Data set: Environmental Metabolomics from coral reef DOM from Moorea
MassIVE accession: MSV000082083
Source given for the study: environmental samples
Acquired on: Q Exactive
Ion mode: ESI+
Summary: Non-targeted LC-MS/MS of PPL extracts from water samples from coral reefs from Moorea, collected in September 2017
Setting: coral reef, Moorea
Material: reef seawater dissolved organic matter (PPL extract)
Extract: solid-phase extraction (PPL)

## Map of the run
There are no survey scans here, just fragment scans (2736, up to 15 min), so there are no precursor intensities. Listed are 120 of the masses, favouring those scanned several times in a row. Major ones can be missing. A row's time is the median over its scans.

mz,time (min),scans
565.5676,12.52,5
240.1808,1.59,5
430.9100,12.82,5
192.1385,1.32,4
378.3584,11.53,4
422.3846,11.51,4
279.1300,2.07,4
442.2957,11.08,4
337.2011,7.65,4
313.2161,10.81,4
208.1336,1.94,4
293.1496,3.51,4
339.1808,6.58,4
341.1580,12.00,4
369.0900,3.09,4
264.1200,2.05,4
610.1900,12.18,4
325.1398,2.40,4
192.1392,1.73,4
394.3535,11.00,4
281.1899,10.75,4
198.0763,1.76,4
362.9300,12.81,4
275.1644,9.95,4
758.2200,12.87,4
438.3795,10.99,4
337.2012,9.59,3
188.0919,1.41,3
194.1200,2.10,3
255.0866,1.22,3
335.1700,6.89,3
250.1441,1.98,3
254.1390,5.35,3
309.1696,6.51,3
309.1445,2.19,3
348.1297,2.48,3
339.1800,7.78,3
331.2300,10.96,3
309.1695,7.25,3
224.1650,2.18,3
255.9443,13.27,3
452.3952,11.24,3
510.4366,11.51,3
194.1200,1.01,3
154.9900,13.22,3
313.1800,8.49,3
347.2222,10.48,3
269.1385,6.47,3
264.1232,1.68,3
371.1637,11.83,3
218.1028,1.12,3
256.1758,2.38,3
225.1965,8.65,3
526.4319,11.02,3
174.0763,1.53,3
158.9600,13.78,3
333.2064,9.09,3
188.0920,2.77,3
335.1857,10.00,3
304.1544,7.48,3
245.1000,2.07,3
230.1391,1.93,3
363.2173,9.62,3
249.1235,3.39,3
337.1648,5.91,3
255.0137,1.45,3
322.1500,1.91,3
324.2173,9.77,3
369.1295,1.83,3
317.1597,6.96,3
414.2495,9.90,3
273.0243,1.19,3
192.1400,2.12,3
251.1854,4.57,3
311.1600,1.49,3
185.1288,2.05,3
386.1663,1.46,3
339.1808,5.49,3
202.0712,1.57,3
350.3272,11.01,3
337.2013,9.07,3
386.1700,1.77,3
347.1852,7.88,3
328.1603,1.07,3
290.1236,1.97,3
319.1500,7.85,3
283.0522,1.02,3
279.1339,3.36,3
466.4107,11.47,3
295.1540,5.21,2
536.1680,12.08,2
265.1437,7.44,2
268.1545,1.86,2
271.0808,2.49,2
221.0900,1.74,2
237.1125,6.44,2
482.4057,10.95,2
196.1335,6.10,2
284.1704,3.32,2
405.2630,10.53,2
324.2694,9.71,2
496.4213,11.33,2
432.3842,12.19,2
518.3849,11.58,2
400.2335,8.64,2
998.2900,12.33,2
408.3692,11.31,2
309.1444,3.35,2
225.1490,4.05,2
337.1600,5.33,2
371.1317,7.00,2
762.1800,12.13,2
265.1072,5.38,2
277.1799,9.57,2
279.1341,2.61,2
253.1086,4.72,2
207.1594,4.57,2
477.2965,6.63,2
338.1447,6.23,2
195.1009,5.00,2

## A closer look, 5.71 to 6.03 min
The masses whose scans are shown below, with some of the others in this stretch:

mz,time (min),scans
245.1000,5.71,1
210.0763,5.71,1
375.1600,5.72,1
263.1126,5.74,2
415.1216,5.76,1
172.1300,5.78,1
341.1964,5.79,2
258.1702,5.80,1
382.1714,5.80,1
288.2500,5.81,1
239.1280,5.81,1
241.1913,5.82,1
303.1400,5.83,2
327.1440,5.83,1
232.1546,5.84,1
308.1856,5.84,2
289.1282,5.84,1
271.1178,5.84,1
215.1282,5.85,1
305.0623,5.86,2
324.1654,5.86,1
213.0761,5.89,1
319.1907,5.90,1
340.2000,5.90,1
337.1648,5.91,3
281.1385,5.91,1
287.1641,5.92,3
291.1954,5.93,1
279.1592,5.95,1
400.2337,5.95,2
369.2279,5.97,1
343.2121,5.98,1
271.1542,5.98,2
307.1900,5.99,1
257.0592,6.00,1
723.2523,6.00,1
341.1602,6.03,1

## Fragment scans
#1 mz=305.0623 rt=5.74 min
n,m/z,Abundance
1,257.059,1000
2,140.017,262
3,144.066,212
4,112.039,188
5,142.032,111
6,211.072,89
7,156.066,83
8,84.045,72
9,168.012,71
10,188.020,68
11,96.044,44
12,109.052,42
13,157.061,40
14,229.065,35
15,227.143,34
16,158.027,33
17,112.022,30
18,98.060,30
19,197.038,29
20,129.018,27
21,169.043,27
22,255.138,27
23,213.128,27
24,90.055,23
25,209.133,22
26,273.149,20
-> Composition C11H17N2O4S2+; not identified further. Confidence 0.91.
Peaks:
84.045 = C4H6NO+
96.044 = C5H6NO+
112.039 = C5H6NO2+
140.017 = C6H6NOS+
142.032 = C6H8NOS+
144.066 = C6H10NO3+
156.066 = C7H10NO3+
168.012 = C7H6NO2S+
188.020 = C7H10NOS2+
211.072 = C9H11N2O4+ (loss of C2H6S2)
257.059 = C10H13N2O4S+ (loss of CH4S)

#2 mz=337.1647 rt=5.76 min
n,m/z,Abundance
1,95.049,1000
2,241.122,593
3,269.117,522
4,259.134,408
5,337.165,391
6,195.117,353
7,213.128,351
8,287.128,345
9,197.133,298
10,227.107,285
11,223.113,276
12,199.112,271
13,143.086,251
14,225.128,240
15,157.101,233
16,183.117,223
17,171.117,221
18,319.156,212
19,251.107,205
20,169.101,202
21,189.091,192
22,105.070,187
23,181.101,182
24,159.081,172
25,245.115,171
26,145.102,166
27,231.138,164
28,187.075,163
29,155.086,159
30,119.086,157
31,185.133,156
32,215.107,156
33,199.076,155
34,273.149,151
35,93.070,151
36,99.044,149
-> C18H25O6+; most likely C18H24O6 as [M+H]+. No structure assigned. Confidence 0.95.
Peaks:
93.070 = C7H9+
95.049 = C6H7O+
99.044 = C5H7O2+
105.070 = C8H9+
119.086 = C9H11+
143.086 = C11H11+
155.086 = C12H11+
157.101 = C12H13+
159.081 = C11H11O+
169.101 = C13H13+
171.117 = C13H15+
181.101 = C14H13+
183.117 = C14H15+
185.133 = C14H17+
187.075 = C12H11O2+
189.091 = C12H13O2+
195.117 = C15H15+
197.133 = C15H17+
199.112 = C14H15O+
213.128 = C15H17O+
215.107 = C14H15O2+
223.113 = C16H15O+
225.128 = C16H17O+
227.107 = C15H15O2+
231.138 = C15H19O2+
241.122 = C16H17O2+
251.107 = C17H15O2+
259.134 = C16H19O3+ (loss of C2H6O3)
269.117 = C17H17O3+
273.149 = C17H21O3+ (loss of CH2O2 + H2O)
287.128 = C17H19O4+
337.165 = C18H25O6+ precursor

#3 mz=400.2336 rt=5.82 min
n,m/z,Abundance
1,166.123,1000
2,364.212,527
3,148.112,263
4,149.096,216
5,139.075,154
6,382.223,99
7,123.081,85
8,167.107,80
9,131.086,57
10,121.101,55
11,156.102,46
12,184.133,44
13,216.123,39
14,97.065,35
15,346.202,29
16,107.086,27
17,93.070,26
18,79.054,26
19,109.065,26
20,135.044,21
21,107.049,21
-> Composition C20H34NO7+; not identified further. Confidence 1.00.
Peaks:
121.101 = C9H13+
123.081 = C8H11O+
139.075 = C8H11O2+
148.112 = C10H14N+
149.096 = C10H13O+
156.102 = C8H14NO2+
166.123 = C10H16NO+
167.107 = C10H15O2+
184.133 = C10H18NO2+
364.212 = C20H30NO5+ (loss of 2 H2O)
382.223 = C20H32NO6+ (loss of H2O)

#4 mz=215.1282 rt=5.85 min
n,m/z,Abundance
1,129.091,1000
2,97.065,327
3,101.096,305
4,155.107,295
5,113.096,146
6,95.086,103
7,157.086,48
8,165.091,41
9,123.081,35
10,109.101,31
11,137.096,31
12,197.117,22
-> Composition C11H19O4+; not identified further. Confidence 0.99.
Peaks:
95.086 = C7H11+
97.065 = C6H9O+
101.096 = C6H13O+
113.096 = C7H13O+
129.091 = C7H13O2+ (loss of C4H6O2)
155.107 = C9H15O2+ (loss of C2H4O2)
157.086 = C8H13O3+ (loss of C3H6O)
165.091 = C10H13O2+

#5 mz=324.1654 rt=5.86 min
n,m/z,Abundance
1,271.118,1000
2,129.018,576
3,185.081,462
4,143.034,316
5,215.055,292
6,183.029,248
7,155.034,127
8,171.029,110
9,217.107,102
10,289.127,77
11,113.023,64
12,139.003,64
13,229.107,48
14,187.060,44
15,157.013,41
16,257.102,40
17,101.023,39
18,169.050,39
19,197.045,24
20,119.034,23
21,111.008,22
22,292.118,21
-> C13H26NO8+; most likely C13H22O8 as [M+NH4]+. No structure assigned. Confidence 0.96. Likely class: Carboxylic acids and derivatives.
Peaks:
113.023 = C5H5O3+
129.018 = C5H5O4+
143.034 = C6H7O4+
155.034 = C7H7O4+
157.013 = C6H5O5+
171.029 = C7H7O5+
217.107 = C10H17O5+
229.107 = C11H17O5+
271.118 = C13H19O6+ (loss of 2 H2O + NH3)

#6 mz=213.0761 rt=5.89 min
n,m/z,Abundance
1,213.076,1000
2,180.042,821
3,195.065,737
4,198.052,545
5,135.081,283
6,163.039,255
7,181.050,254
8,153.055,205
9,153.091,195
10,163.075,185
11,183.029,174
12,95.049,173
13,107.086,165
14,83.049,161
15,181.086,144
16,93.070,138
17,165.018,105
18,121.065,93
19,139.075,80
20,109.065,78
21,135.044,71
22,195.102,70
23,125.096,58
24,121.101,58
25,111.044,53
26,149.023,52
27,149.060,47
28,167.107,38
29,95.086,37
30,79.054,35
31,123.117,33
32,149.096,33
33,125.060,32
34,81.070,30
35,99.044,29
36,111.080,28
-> C10H13O5+; most likely C10H12O5 as [M+H]+. No structure assigned. Confidence 0.97.
Peaks:
79.054 = C6H7+
83.049 = C5H7O+
93.070 = C7H9+
95.049 = C6H7O+
95.086 = C7H11+
107.086 = C8H11+
109.065 = C7H9O+
111.044 = C6H7O2+
121.065 = C8H9O+ (loss of C2H4O4)
125.096 = C8H13O+ (loss of C2O4)
135.044 = C8H7O2+ (loss of C2H6O3)
135.081 = C9H11O+ (loss of CH2O4)
139.075 = C8H11O2+ (loss of C2H2O3)
149.023 = C8H5O3+
149.060 = C9H9O2+ (loss of CH2O2 + H2O)
153.055 = C8H9O3+ (loss of C2H4O2)
163.039 = C9H7O3+
165.018 = C8H5O4+
180.042 = C9H8O4+•
181.050 = C9H9O4+ (loss of CH4O)
183.029 = C8H7O5+ (loss of C2H6)
195.065 = C10H11O4+ (loss of H2O)
198.052 = C9H10O5+•
213.076 = C10H13O5+ precursor

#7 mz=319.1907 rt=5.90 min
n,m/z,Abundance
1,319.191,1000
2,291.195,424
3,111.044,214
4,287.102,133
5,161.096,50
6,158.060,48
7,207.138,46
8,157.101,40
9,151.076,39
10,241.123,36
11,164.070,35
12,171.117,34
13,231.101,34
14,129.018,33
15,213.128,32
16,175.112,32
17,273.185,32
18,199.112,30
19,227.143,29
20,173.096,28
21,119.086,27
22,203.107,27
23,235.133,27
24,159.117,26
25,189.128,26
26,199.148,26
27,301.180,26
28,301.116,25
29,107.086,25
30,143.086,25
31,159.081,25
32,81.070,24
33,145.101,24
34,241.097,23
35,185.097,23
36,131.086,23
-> Composition C19H27O4+; not identified further. Confidence 0.99.
Peaks:
81.070 = C6H9+
107.086 = C8H11+
111.044 = C6H7O2+
119.086 = C9H11+
129.018 = C5H5O4+
143.086 = C11H11+
151.076 = C9H11O2+
157.101 = C12H13+
159.081 = C11H11O+
159.117 = C12H15+
161.096 = C11H13O+
171.117 = C13H15+
173.096 = C12H13O+
175.112 = C12H15O+
185.097 = C13H13O+
189.128 = C13H17O+
199.112 = C14H15O+
199.148 = C15H19+
203.107 = C13H15O2+
207.138 = C13H19O2+
213.128 = C15H17O+
227.143 = C16H19O+ (loss of C3H8O3)
231.101 = C14H15O3+ (loss of C5H12O)
235.133 = C14H19O3+ (loss of C5H8O)
241.123 = C16H17O2+
273.185 = C18H25O2+ (loss of CH2O2)
291.195 = C18H27O3+ (loss of CO)
301.180 = C19H25O3+ (loss of H2O)
319.191 = C19H27O4+ precursor

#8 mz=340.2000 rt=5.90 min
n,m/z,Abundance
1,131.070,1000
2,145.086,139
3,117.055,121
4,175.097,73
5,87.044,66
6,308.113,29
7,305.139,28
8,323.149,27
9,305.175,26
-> Small ions: 131.070 C6H11O3+, 117.055 C5H9O3+, 87.044 C4H7O2+.

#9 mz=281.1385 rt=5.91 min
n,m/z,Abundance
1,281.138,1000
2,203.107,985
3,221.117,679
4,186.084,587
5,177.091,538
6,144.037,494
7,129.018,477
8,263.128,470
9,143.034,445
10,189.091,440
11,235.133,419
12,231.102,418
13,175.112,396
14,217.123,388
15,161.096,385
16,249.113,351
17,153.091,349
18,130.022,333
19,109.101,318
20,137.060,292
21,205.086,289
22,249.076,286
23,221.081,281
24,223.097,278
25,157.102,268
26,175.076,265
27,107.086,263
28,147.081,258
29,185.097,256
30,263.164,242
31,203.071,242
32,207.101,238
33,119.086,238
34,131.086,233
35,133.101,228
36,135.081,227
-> Composition C15H21O5+; not identified further. Confidence 0.99.
Peaks:
107.086 = C8H11+
109.101 = C8H13+
119.086 = C9H11+
129.018 = C5H5O4+
133.101 = C10H13+
135.081 = C9H11O+
137.060 = C8H9O2+
143.034 = C6H7O4+
147.081 = C10H11O+
153.091 = C9H13O2+
157.102 = C12H13+
161.096 = C11H13O+
175.076 = C11H11O2+
175.112 = C12H15O+
177.091 = C11H13O2+
185.097 = C13H13O+
189.091 = C12H13O2+ (loss of C3H8O3)
203.071 = C12H11O3+
203.107 = C13H15O2+ (loss of C2H6O3)
205.086 = C12H13O3+ (loss of C3H8O2)
207.101 = C12H15O3+ (loss of C3H6O2)
217.123 = C14H17O2+ (loss of CH2O2 + H2O)
221.081 = C12H13O4+ (loss of C3H8O)
221.117 = C13H17O3+ (loss of C2H4O2)
223.097 = C12H15O4+ (loss of C3H6O)
231.102 = C14H15O3+
235.133 = C14H19O3+ (loss of CH2O2)
249.113 = C14H17O4+ (loss of CH4O)
263.128 = C15H19O4+ (loss of H2O)
281.138 = C15H21O5+ precursor

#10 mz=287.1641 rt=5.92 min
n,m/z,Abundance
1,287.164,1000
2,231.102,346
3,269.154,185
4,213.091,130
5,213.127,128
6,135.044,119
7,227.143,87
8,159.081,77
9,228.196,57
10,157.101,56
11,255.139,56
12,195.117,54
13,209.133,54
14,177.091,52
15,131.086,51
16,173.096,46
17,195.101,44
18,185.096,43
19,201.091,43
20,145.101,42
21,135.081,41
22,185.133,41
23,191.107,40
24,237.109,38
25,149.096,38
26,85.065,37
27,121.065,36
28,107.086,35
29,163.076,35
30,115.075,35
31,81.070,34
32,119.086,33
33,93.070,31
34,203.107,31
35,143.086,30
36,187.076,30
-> Composition C18H23O3+; not identified further. Confidence 0.99.
Peaks:
81.070 = C6H9+
85.065 = C5H9O+
93.070 = C7H9+
107.086 = C8H11+
115.075 = C6H11O2+
119.086 = C9H11+
121.065 = C8H9O+
135.044 = C8H7O2+
135.081 = C9H11O+
143.086 = C11H11+
149.096 = C10H13O+
157.101 = C12H13+
159.081 = C11H11O+
163.076 = C10H11O2+
173.096 = C12H13O+
177.091 = C11H13O2+
185.096 = C13H13O+
185.133 = C14H17+
187.076 = C12H11O2+
191.107 = C12H15O2+ (loss of C6H8O)
195.101 = C11H15O3+ (loss of C7H8)
195.117 = C15H15+ (loss of C3H8O3)
201.091 = C13H13O2+ (loss of C5H10O)
203.107 = C13H15O2+ (loss of C5H8O)
209.133 = C16H17+ (loss of C2H6O3)
213.091 = C14H13O2+ (loss of C4H10O)
213.127 = C15H17O+ (loss of C3H6O2)
227.143 = C16H19O+ (loss of C2H4O2)
231.102 = C14H15O3+ (loss of C4H8)
255.139 = C17H19O2+ (loss of CH4O)
269.154 = C18H21O2+ (loss of H2O)
287.164 = C18H23O3+ precursor

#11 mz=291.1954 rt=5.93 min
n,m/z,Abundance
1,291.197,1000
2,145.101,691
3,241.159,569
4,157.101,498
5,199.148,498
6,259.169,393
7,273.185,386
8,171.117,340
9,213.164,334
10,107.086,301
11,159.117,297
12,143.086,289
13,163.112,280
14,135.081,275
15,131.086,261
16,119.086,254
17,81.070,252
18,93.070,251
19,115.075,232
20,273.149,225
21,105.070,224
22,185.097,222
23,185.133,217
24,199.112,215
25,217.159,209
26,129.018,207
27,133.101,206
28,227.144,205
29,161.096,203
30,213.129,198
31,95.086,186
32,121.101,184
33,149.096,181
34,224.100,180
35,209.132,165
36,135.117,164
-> Composition C18H27O3+; not identified further. Confidence 1.00.
Peaks:
81.070 = C6H9+
93.070 = C7H9+
95.086 = C7H11+
105.070 = C8H9+
107.086 = C8H11+
115.075 = C6H11O2+
119.086 = C9H11+
121.101 = C9H13+
133.101 = C10H13+
135.081 = C9H11O+
135.117 = C10H15+
143.086 = C11H11+
149.096 = C10H13O+
157.101 = C12H13+
159.117 = C12H15+
161.096 = C11H13O+
163.112 = C11H15O+
171.117 = C13H15+
185.133 = C14H17+
199.148 = C15H19+ (loss of C3H8O3)
209.132 = C16H17+
213.164 = C16H21+ (loss of C2H6O3)
217.159 = C15H21O+ (loss of C3H6O2)
227.144 = C16H19O+
241.159 = C17H21O+
259.169 = C17H23O2+ (loss of CH4O)
273.185 = C18H25O2+ (loss of H2O)
291.197 = C18H27O3+ precursor

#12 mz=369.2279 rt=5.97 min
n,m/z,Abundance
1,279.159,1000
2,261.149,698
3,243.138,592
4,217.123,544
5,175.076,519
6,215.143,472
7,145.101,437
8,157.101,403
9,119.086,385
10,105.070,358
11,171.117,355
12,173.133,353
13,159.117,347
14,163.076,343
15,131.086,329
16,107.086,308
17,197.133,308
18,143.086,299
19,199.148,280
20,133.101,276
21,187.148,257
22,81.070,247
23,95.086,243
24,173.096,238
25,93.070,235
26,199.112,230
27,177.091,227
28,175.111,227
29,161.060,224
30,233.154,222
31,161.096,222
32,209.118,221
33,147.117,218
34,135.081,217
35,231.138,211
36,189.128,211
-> C20H33O6+; most likely C20H32O6 as [M+H]+. No structure assigned. Confidence 0.82.
Peaks:
81.070 = C6H9+
93.070 = C7H9+
95.086 = C7H11+
105.070 = C8H9+
107.086 = C8H11+
119.086 = C9H11+
133.101 = C10H13+
135.081 = C9H11O+
143.086 = C11H11+
147.117 = C11H15+
157.101 = C12H13+
159.117 = C12H15+
161.060 = C10H9O2+
161.096 = C11H13O+
163.076 = C10H11O2+
171.117 = C13H15+
173.096 = C12H13O+
173.133 = C13H17+
175.076 = C11H11O2+
175.111 = C12H15O+
177.091 = C11H13O2+
187.148 = C14H19+
189.128 = C13H17O+
197.133 = C15H17+
199.112 = C14H15O+
199.148 = C15H19+
209.118 = C12H17O3+
233.154 = C15H21O2+
279.159 = C16H23O4+ (loss of C4H10O2)

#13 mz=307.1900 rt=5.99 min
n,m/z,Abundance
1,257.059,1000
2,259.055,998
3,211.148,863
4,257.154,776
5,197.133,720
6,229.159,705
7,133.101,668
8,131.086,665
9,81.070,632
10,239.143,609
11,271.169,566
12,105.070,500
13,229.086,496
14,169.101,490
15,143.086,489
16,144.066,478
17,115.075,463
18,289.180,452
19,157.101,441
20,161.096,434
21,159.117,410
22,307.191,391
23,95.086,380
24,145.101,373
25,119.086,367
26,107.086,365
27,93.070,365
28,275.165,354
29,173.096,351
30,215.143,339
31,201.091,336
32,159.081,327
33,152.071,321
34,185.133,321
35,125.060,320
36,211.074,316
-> Composition C18H27O4+; not identified further. Confidence 0.93.
Peaks:
81.070 = C6H9+
93.070 = C7H9+
95.086 = C7H11+
105.070 = C8H9+
107.086 = C8H11+
115.075 = C6H11O2+
119.086 = C9H11+
125.060 = C7H9O2+
133.101 = C10H13+
143.086 = C11H11+
157.101 = C12H13+
159.081 = C11H11O+
159.117 = C12H15+
161.096 = C11H13O+
173.096 = C12H13O+
185.133 = C14H17+
197.133 = C15H17+
211.148 = C16H19+
215.143 = C15H19O+ (loss of C3H8O3)
229.159 = C16H21O+ (loss of C2H6O3)
239.143 = C17H19O+
257.154 = C17H21O2+
271.169 = C18H23O2+ (loss of 2 H2O)
275.165 = C17H23O3+ (loss of CH4O)
289.180 = C18H25O3+ (loss of H2O)
307.191 = C18H27O4+ precursor

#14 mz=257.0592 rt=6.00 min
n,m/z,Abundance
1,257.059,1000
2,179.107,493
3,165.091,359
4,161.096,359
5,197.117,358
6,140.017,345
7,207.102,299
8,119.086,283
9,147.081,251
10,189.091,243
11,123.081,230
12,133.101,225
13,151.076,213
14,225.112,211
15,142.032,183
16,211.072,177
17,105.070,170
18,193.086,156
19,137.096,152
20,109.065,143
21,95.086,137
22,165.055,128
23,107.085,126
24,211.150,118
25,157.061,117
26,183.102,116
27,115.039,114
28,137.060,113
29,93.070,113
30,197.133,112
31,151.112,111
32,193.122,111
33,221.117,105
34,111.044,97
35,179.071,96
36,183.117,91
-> Small ions: 157.061 C6H9N2O3+, 151.076 C9H11O2+, 137.096 C9H13O+, 137.060 C8H9O2+, 133.101 C10H13+, 123.081 C8H11O+, 119.086 C9H11+, 115.039 C5H7O3+, 111.044 C6H7O2+, 109.065 C7H9O+, 107.085 C8H11+, 105.070 C8H9+, 95.086 C7H11+, 93.070 C7H9+.

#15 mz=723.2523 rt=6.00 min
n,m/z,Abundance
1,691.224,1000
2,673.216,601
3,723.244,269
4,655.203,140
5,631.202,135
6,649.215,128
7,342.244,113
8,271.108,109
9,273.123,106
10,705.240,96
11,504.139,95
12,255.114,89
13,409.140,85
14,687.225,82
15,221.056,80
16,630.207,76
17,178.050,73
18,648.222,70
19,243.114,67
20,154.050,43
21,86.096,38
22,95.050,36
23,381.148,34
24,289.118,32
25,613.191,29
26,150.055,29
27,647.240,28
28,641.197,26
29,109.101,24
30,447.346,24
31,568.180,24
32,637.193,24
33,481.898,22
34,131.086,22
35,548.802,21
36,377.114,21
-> Ranked ion formulas (unconfirmed): C35H39N4O13+ 0.21. Losses from the precursor: CH4O to 691.224.

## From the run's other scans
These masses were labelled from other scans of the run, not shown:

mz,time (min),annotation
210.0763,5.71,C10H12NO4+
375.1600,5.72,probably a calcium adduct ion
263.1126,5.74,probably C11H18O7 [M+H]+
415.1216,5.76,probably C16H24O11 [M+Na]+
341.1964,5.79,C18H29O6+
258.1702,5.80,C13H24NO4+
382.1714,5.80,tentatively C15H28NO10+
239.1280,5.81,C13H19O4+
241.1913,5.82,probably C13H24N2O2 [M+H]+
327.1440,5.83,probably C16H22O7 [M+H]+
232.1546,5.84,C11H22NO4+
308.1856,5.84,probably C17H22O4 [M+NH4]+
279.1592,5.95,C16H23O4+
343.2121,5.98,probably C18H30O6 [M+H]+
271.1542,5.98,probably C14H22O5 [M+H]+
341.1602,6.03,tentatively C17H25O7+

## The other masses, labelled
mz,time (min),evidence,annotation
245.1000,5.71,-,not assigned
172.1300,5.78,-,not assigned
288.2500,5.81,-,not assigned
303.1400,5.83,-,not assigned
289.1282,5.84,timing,probably [M+H-H2O]+ of the molecule that gives 324.1654 (C13H22O8)
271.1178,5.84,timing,probably [M+H-2H2O]+ of the molecule that gives 324.1654 (C13H22O8)
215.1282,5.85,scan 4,C11H19O4+
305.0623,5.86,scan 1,C11H17N2O4S2+
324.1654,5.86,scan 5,probably C13H22O8 [M+NH4]+
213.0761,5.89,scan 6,probably C10H12O5 [M+H]+
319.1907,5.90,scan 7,C19H27O4+
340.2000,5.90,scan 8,not assigned
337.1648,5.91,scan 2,probably C18H24O6 [M+H]+
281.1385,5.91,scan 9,C15H21O5+
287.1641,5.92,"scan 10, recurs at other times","C18H23O3+ (perhaps background, or a peak's tail)"
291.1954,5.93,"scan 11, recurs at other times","C18H27O3+ (perhaps background, or a peak's tail)"
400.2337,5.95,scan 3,C20H34NO7+
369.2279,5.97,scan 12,probably C20H32O6 [M+H]+
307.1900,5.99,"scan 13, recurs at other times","C18H27O4+ (perhaps background, or a peak's tail)"
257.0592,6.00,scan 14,not assigned
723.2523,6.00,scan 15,not assigned

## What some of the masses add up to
- At 5.86 min, 3 masses probably come from one molecule, C13H22O8: 324.1654 [M+NH4]+, 289.1282 [M+H-H2O]+ and 271.1178 [M+H-2H2O]+.